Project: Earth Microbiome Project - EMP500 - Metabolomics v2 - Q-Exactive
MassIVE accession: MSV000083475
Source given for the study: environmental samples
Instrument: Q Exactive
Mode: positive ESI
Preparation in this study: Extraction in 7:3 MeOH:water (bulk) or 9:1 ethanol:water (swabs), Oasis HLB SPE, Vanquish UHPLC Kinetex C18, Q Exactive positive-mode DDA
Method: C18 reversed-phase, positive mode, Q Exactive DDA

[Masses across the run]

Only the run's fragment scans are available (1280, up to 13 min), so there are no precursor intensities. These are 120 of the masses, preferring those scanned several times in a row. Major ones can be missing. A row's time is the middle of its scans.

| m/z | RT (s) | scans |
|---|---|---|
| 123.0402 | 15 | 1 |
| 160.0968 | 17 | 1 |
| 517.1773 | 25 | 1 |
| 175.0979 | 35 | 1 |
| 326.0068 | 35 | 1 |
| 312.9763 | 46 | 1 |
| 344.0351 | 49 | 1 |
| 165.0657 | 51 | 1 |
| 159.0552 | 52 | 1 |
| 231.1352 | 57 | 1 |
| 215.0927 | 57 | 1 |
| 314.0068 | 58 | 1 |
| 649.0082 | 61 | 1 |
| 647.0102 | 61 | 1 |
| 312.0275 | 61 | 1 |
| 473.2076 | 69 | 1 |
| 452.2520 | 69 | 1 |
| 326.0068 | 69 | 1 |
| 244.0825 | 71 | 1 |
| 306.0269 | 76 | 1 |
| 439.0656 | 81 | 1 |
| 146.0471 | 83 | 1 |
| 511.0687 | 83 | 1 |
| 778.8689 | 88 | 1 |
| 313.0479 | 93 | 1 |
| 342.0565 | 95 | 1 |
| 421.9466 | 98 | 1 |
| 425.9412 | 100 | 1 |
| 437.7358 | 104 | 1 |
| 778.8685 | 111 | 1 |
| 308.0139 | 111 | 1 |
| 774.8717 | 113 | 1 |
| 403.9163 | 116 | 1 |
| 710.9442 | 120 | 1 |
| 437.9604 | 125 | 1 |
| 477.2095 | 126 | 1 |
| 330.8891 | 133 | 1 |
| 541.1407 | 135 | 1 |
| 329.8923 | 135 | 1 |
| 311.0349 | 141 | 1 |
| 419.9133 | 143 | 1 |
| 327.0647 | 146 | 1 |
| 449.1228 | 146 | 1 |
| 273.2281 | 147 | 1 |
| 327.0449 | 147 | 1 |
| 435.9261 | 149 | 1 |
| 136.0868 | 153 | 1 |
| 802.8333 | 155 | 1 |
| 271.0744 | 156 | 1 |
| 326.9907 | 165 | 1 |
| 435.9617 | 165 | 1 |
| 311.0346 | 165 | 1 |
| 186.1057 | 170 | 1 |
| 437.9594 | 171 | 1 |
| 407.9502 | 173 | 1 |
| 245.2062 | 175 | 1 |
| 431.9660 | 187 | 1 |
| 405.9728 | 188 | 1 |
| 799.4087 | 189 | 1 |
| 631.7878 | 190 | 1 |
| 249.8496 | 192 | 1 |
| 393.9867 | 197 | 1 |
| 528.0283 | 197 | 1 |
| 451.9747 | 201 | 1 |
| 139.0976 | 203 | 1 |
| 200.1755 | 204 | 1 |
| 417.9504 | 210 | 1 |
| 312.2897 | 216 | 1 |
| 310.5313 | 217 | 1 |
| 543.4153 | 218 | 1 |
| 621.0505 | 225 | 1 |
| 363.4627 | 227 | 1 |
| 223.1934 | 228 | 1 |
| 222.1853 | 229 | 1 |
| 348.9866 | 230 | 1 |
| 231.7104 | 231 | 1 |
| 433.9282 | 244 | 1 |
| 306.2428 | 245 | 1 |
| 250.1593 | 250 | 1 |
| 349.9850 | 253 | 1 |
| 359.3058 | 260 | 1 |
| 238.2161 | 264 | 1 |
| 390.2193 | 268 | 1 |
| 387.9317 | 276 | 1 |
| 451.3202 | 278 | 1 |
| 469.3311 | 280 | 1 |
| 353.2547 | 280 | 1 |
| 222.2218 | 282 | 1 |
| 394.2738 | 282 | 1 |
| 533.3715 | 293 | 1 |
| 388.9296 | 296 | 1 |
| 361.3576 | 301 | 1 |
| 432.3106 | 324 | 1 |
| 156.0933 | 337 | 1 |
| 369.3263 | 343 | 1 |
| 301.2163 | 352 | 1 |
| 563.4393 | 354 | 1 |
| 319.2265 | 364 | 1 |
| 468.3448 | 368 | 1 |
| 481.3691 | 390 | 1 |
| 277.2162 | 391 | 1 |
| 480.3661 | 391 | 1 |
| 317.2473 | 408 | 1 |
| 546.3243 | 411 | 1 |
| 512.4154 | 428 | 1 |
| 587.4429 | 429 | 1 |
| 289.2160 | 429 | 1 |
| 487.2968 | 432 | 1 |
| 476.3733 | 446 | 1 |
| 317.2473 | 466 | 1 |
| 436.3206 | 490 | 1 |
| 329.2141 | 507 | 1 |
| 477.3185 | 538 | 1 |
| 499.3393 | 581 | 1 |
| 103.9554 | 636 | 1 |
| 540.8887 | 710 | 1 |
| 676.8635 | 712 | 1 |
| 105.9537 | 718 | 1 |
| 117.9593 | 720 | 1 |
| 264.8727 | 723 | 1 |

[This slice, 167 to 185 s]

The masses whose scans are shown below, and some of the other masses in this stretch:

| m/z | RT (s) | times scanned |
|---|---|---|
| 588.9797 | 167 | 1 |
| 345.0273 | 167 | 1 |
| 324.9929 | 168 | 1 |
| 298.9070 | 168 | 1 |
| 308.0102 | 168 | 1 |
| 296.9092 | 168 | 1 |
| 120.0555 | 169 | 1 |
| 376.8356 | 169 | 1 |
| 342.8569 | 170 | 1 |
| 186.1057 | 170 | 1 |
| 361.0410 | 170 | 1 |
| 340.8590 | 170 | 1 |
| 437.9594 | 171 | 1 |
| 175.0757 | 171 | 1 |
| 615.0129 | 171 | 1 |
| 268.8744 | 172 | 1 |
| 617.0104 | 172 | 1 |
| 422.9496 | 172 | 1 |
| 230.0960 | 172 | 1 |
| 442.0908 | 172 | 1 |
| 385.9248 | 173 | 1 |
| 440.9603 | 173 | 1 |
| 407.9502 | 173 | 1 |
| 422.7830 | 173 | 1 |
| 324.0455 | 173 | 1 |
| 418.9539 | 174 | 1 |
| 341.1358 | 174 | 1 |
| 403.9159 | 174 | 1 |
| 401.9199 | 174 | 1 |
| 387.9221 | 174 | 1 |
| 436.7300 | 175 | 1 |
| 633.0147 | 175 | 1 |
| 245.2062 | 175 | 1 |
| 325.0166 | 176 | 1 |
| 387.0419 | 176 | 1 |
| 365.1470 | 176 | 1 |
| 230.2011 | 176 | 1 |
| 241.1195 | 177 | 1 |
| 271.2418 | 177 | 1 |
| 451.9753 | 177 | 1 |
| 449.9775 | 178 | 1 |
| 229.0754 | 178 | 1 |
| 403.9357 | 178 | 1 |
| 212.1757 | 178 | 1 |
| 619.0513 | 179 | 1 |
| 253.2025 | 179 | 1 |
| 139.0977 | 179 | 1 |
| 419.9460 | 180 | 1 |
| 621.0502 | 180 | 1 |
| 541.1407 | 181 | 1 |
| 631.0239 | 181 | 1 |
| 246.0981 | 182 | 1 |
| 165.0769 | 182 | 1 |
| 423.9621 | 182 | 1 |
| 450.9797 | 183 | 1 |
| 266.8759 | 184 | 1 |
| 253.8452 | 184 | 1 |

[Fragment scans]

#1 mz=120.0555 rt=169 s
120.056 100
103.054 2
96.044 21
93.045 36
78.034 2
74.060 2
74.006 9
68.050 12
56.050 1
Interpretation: The ion is C6H6N3+.

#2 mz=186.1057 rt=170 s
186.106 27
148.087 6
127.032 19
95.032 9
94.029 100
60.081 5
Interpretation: The ion is C8H16N3S+. A better scan would help confirm this. Some main peaks are unassigned, so the spectrum may be mixed.

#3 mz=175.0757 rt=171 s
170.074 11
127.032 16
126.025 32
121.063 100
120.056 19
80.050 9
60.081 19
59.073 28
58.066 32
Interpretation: Low-mass fragments fit 120.056 C6H6N3+, 80.050 C5H6N+, 60.081 C3H10N+, 58.066 C3H8N+. No formula scored well. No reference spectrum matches.

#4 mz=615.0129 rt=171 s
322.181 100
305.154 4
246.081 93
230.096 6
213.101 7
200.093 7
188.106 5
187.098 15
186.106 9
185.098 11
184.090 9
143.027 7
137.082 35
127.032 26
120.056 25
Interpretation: Low-mass fragments fit 137.082 C6H9N4+, 120.056 C6H6N3+. No formula scored well. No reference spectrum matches.

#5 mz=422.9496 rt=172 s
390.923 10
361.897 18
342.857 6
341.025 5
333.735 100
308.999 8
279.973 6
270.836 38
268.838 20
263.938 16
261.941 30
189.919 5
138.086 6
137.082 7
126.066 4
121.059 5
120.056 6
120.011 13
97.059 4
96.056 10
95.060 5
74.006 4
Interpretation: Low-mass fragments fit 137.082 C6H9N4+, 120.056 C6H6N3+, 96.056 C4H6N3+. No formula scored well. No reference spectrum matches.

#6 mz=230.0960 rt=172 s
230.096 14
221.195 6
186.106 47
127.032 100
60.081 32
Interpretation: C9H15N3O2S, seen as [M+H]+. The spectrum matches Ergothioneine, C[N+](C)(C)C(Cc1c[nH]c(=S)[nH]1)C(=O)[O-] (MSI level 2). Belongs to Organic acids and derivatives > Carboxylic acids and derivatives.
Assigned peaks:
  m/z 230.096 C9H16N3O2S+ (precursor)
  m/z 186.106 C8H16N3S+
  m/z 127.032 C5H7N2S+
  m/z 60.081 C3H10N+ protonated trimethylamine

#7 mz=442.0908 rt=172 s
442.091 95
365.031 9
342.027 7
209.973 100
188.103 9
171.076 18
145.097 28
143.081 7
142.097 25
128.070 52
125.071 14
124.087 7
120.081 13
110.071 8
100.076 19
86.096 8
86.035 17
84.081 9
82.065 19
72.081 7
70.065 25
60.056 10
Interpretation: Formula candidates: C17H20N3O9S+, score 0.82. Top candidate: [M+H]+ of C17H19N3O9S. Assuming C17H20N3O9S+: assigned product ions: 342.027 C13H12NO8S+, 188.103 C7H14N3O3+, 171.076 C7H11N2O3+, 145.097 C6H13N2O2+, 143.081 C6H11N2O2+, 142.097 C6H12N3O+, 128.070 C6H10NO2+, 125.071 C6H9N2O+, 124.087 C6H10N3+, 120.081 C8H10N+, 110.071 C5H8N3+, 100.076 C5H10NO+, 86.096 C5H12N+, 84.081 C5H10N+, 82.065 C5H8N+, 72.081 C4H10N+, 70.065 C4H8N+. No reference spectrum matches.

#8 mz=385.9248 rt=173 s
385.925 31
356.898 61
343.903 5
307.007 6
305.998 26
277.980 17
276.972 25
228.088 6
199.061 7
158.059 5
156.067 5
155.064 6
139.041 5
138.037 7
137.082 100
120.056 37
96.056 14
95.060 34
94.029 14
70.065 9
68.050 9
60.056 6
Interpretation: C11H10Br2N5O+; most likely C11H9Br2N5O as [M+H]+. No structure assigned. (p = 0.98).
Candidates for C11H9Br2N5O [M+H]+, with the chance of each:
  Stevensine, Nc1nc(C2=CCNC(=O)c3[nH]c(Br)c(Br)c32)c[nH]1: 0.10
  not listed: 0.90
Assigned peaks:
  m/z 385.925 C11H10Br2N5O+ (precursor)
  m/z 356.898 C10H7Br2N4O+
  m/z 343.903 C10H8Br2N3O+
  m/z 305.998 C11H9BrN5O+
  m/z 277.980 C10H7BrN4O+•
  m/z 276.972 C10H6BrN4O+
  m/z 199.061 C10H7N4O+
  m/z 137.082 C6H9N4+
  m/z 120.056 C6H6N3+
  m/z 96.056 C4H6N3+
  m/z 95.060 C5H7N2+
  m/z 94.029 C5H4NO+
  m/z 70.065 C4H8N+
  m/z 68.050 C4H6N+

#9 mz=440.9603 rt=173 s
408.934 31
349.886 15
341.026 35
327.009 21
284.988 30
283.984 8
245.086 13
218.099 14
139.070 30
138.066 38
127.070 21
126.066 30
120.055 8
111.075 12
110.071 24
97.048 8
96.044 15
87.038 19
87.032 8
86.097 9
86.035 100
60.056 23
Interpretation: Losses from the precursor: CH4O to 408.934. Low-mass fragments fit 138.066 C6H8N3O+, 126.066 C5H8N3O+, 120.055 C6H6N3+, 110.071 C5H8N3+, 96.044 C5H6NO+, 86.097 C5H12N+. No formula scored well. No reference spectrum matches.

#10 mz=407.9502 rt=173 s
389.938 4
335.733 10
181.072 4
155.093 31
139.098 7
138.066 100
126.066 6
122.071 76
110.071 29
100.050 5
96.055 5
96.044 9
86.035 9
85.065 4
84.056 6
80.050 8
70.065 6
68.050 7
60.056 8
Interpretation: Low-mass fragments fit 155.093 C6H11N4O+, 139.098 C6H11N4+, 138.066 C6H8N3O+, 126.066 C5H8N3O+, 122.071 C6H8N3+, 110.071 C5H8N3+, 100.050 C3H6N3O+, 96.055 C4H6N3+, 96.044 C5H6NO+, 84.056 C3H6N3+, 80.050 C5H6N+, 70.065 C4H8N+, 68.050 C4H6N+. No formula scored well. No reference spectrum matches.

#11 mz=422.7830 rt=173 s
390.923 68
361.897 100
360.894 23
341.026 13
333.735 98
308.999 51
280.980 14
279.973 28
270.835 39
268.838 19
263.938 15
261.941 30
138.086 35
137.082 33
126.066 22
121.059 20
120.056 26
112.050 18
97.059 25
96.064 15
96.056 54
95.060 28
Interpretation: Low-mass fragments fit 137.082 C6H9N4+, 126.066 C5H8N3O+, 120.056 C6H6N3+, 112.050 C4H6N3O+, 96.056 C4H6N3+, 95.060 C5H7N2+. No formula scored well. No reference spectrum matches.

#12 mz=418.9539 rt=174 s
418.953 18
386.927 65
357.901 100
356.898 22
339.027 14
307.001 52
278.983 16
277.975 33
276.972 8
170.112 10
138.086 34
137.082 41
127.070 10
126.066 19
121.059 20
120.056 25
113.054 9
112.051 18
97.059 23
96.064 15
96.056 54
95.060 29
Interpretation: Losses from the precursor: CH4O to 386.927. Low-mass fragments fit 137.082 C6H9N4+, 126.066 C5H8N3O+, 120.056 C6H6N3+, 112.051 C4H6N3O+, 96.056 C4H6N3+, 95.060 C5H7N2+. No formula scored well. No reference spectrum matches.

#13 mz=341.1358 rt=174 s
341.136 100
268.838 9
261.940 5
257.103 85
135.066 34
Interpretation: C16H17N6O3+; most likely C16H16N6O3 as [M+H]+. No structure assigned. (p = 0.74).
Candidates for C16H16N6O3 [M+H]+, with the chance of each:
  clathridimine, CN1C(=N)NC(=Nc2nc(Cc3ccc4c(c3)OCO4)cn2C)C1=O: 0.14
  Cc1noc(CNc2ncc(Cc3ccc4c(c3)OCO4)c(N)n2)n1 (in silico): 0.05
  not listed: 0.81
Assigned peaks:
  m/z 341.136 C16H17N6O3+ (precursor)
  m/z 257.103 C13H13N4O2+
  m/z 135.066 C6H7N4+

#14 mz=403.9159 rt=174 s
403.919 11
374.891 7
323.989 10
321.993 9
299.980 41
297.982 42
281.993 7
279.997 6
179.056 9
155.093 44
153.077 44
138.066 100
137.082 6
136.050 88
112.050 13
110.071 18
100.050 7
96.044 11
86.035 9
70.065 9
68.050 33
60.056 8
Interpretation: Tentative composition C11H10Br2N5O2+. The selected precursor is its M+2 isotope peak. (p = 0.50)

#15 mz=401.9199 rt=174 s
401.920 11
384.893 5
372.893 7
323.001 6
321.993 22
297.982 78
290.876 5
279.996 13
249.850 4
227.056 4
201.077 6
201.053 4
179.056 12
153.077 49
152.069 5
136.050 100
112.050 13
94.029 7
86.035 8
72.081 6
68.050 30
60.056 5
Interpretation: C11H10Br2N5O2+; most likely C11H9Br2N5O2 as [M+H]+. No structure assigned. (p = 0.94).
Candidates for C11H9Br2N5O2 [M+H]+, with the chance of each:
  NC1=NC(=O)C(=CC2CNC(=O)c3cc(Br)c(Br)n32)N1 (in silico): 0.16
  not listed: 0.84
Assigned peaks:
  m/z 401.920 C11H10Br2N5O2+ (precursor)
  m/z 384.893 C11H7Br2N4O2+
  m/z 372.893 C10H7Br2N4O2+
  m/z 321.993 C11H9BrN5O2+
  m/z 290.876 C7H5Br2N2O+
  m/z 279.996 C10H9BrN4O+•
  m/z 249.850 C5H2Br2NO+
  m/z 201.077 C10H9N4O+
  m/z 179.056 C7H7N4O2+
  m/z 153.077 C6H9N4O+
  m/z 136.050 C6H6N3O+
  m/z 112.050 C4H6N3O+
  m/z 94.029 C5H4NO+
  m/z 68.050 C4H6N+

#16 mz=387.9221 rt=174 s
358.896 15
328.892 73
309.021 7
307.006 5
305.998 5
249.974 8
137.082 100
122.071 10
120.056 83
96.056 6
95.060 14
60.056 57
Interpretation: Low-mass fragments fit 137.082 C6H9N4+, 122.071 C6H8N3+, 120.056 C6H6N3+, 96.056 C4H6N3+, 95.060 C5H7N2+. No formula scored well. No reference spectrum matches.

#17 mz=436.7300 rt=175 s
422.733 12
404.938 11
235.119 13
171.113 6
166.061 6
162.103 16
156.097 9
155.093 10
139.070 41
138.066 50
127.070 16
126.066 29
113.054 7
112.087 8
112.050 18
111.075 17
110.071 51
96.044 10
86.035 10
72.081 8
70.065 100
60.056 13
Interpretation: Low-mass fragments fit 171.113 C8H15N2O2+, 162.103 C9H12N3+, 155.093 C6H11N4O+, 138.066 C6H8N3O+, 126.066 C5H8N3O+, 112.087 C5H10N3+, 112.050 C4H6N3O+, 110.071 C5H8N3+, 96.044 C5H6NO+, 72.081 C4H10N+, 70.065 C4H8N+. No formula scored well. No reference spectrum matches.

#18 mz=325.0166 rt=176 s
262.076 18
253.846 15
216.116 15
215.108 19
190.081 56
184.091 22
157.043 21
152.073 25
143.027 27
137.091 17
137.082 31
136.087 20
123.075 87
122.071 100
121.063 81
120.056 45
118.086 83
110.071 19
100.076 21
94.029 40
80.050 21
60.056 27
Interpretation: Low-mass fragments fit 122.071 C6H8N3+, 120.056 C6H6N3+, 118.086 C5H12NO2+, 110.071 C5H8N3+, 100.076 C5H10NO+, 94.029 C5H4NO+, 80.050 C5H6N+. No formula scored well. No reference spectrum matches.

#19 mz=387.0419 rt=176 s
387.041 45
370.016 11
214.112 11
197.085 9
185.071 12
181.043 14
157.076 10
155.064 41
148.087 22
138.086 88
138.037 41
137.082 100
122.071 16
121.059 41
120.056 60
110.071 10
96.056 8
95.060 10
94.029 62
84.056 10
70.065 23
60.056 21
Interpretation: Losses from the precursor: NH3 to 370.016. Low-mass fragments fit 157.076 C10H9N2+, 148.087 C8H10N3+, 137.082 C6H9N4+, 122.071 C6H8N3+, 120.056 C6H6N3+, 110.071 C5H8N3+, 96.056 C4H6N3+, 95.060 C5H7N2+, 94.029 C5H4NO+, 84.056 C3H6N3+, 70.065 C4H8N+. Formula candidates: C16H12ClN6O2S+, score 0.08. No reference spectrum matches.

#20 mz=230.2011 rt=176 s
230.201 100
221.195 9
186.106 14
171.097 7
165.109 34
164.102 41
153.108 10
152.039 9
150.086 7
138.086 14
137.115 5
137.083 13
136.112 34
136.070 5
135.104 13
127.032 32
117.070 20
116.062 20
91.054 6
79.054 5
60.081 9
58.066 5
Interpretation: No formula scored well. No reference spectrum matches.

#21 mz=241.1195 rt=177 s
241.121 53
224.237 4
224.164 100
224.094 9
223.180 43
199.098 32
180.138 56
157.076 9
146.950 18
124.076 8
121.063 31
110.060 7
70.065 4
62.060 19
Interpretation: Tentative composition C14H18NaO2+. This ion alone may not settle the call.

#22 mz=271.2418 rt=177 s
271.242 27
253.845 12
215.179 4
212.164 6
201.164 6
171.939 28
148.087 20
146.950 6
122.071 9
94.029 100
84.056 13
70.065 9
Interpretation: Low-mass fragments fit 70.065 C4H8N+. No formula scored well. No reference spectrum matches.

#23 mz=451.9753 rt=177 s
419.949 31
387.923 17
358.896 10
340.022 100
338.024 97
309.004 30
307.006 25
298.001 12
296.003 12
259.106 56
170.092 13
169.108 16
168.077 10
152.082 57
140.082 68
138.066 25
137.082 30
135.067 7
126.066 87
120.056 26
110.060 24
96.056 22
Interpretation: Losses from the precursor: CH4O to 419.949. Low-mass fragments fit 170.092 C7H12N3O2+, 169.108 C7H13N4O+, 168.077 C7H10N3O2+, 152.082 C7H10N3O+, 140.082 C6H10N3O+, 138.066 C6H8N3O+, 137.082 C6H9N4+, 135.067 C6H7N4+, 126.066 C5H8N3O+, 120.056 C6H6N3+, 110.060 C6H8NO+, 96.056 C4H6N3+. No formula scored well. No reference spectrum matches.

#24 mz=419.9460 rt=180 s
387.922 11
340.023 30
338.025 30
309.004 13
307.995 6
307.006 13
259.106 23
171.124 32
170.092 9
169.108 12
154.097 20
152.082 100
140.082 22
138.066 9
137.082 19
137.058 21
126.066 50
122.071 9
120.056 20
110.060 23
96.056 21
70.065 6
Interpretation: Low-mass fragments fit 171.124 C7H15N4O+, 170.092 C7H12N3O2+, 169.108 C7H13N4O+, 154.097 C7H12N3O+, 152.082 C7H10N3O+, 140.082 C6H10N3O+, 138.066 C6H8N3O+, 137.082 C6H9N4+, 126.066 C5H8N3O+, 122.071 C6H8N3+, 120.056 C6H6N3+, 110.060 C6H8NO+, 96.056 C4H6N3+, 70.065 C4H8N+. No formula scored well. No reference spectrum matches.

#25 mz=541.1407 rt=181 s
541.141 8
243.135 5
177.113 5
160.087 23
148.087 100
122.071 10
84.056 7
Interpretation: [M+H]+ of C22H25BrN10O2; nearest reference Nc1nc(C2C(CNC(=O)c3cc(Br)c[nH]3)C(CNC(=O)c3ccc[nH]3)C2c2cnc(N)[nH]2)c[nH]1, or a close isomer.
Assigned peaks:
  m/z 541.141 C22H26BrN10O2+ (precursor)
  m/z 243.135 C12H15N6+
  m/z 160.087 C9H10N3+
  m/z 148.087 C8H10N3+
  m/z 122.071 C6H8N3+

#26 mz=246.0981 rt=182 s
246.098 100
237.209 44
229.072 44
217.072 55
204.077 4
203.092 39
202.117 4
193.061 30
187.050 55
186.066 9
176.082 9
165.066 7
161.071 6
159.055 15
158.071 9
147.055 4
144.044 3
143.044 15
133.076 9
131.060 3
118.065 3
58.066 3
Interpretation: C11H12N5O2+; most likely C11H11N5O2 as [M+H]+. No structure assigned. (p = 0.98).
Candidates for C11H11N5O2 [M+H]+, with the chance of each:
  N=C1NC(=O)C(=C2CCNC(=O)c3[nH]ccc32)N1: 0.42
  NC1=NC(=C2CNC(=O)c3[nH]ccc3C2)C(=O)N1: 0.05
  not listed: 0.53
Assigned peaks:
  m/z 246.098 C11H12N5O2+ (precursor)
  m/z 229.072 C11H9N4O2+
  m/z 217.072 C10H9N4O2+
  m/z 204.077 C10H10N3O2+
  m/z 203.092 C10H11N4O+
  m/z 187.050 C10H7N2O2+
  m/z 186.066 C10H8N3O+
  m/z 176.082 C9H10N3O+
  m/z 165.066 C8H9N2O2+
  m/z 161.071 C9H9N2O+
  m/z 159.055 C9H7N2O+
  m/z 158.071 C9H8N3+
  m/z 147.055 C8H7N2O+
  m/z 133.076 C8H9N2+
  m/z 131.060 C8H7N2+
  m/z 118.065 C8H8N+
  m/z 58.066 C3H8N+

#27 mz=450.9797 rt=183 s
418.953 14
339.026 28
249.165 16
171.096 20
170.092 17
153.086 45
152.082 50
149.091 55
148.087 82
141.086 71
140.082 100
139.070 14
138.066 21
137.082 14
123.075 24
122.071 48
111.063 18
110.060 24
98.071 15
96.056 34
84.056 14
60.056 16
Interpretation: Losses from the precursor: CH4O to 418.953. Low-mass fragments fit 170.092 C7H12N3O2+, 152.082 C7H10N3O+, 148.087 C8H10N3+, 140.082 C6H10N3O+, 138.066 C6H8N3O+, 137.082 C6H9N4+, 122.071 C6H8N3+, 110.060 C6H8NO+, 98.071 C4H8N3+, 96.056 C4H6N3+, 84.056 C3H6N3+. No formula scored well. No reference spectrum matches.

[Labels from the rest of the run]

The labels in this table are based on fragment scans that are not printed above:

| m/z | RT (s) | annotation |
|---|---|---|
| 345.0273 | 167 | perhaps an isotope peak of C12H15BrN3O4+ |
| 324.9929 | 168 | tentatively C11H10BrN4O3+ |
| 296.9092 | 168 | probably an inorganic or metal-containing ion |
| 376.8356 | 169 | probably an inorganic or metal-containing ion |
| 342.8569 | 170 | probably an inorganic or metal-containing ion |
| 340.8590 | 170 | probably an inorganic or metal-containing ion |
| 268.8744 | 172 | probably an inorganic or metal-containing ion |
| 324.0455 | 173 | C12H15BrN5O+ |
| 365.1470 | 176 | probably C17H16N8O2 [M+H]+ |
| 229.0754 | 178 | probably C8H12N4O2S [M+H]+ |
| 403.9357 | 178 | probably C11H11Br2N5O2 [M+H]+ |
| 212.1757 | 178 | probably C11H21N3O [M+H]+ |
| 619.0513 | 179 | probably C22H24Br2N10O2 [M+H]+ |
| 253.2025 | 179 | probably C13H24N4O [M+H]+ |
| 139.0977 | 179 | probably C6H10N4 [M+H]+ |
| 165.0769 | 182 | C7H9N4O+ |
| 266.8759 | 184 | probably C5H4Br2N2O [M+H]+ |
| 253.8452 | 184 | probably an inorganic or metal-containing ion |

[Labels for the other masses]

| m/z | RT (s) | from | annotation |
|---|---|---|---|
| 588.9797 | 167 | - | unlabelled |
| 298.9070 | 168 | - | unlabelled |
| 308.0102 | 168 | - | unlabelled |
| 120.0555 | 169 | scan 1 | probably C6H6N3+ |
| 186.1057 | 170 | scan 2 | probably C8H16N3S+ (the spectrum may be mixed) |
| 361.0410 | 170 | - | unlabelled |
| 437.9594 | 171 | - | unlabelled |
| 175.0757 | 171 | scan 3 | unlabelled |
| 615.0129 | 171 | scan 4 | unlabelled |
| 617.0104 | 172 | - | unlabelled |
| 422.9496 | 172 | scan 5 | unlabelled |
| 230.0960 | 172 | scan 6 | putatively Ergothioneine, C9H15N3O2S [M+H]+ |
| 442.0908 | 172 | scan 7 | unlabelled |
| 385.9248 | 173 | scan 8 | probably C11H9Br2N5O [M+H]+ |
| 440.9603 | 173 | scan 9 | unlabelled |
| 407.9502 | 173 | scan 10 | unlabelled |
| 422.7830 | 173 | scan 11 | unlabelled |
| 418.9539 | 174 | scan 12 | unlabelled |
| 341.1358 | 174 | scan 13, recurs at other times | probably C16H16N6O3 [M+H]+ (perhaps background, or a peak's tail) |
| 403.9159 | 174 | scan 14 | perhaps an isotope peak of C11H10Br2N5O2+ |
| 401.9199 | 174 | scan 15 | probably C11H9Br2N5O2 [M+H]+ |
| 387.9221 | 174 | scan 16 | unlabelled |
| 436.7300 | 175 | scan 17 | unlabelled |
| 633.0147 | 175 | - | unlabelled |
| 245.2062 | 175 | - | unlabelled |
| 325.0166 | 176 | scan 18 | unlabelled |
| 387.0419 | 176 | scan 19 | unlabelled |
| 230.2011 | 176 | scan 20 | unlabelled |
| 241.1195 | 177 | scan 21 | tentatively C14H18NaO2+ |
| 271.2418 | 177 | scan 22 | unlabelled |
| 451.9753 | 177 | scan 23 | unlabelled |
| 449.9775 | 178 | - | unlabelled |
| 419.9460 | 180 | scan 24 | unlabelled |
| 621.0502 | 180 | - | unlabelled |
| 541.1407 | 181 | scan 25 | tentatively Nc1nc(C2C(CNC(=O)c3cc(Br)c[nH]3)C(CNC(=O)c3ccc[nH]3)C2c2cnc(N)[nH]2)c[nH]1 or an isomer, C22H25BrN10O2 [M+H]+ |
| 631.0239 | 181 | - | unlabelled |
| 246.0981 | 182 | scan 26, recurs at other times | probably C11H11N5O2 [M+H]+ (perhaps background, or a peak's tail) |
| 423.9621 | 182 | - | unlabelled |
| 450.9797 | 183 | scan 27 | unlabelled |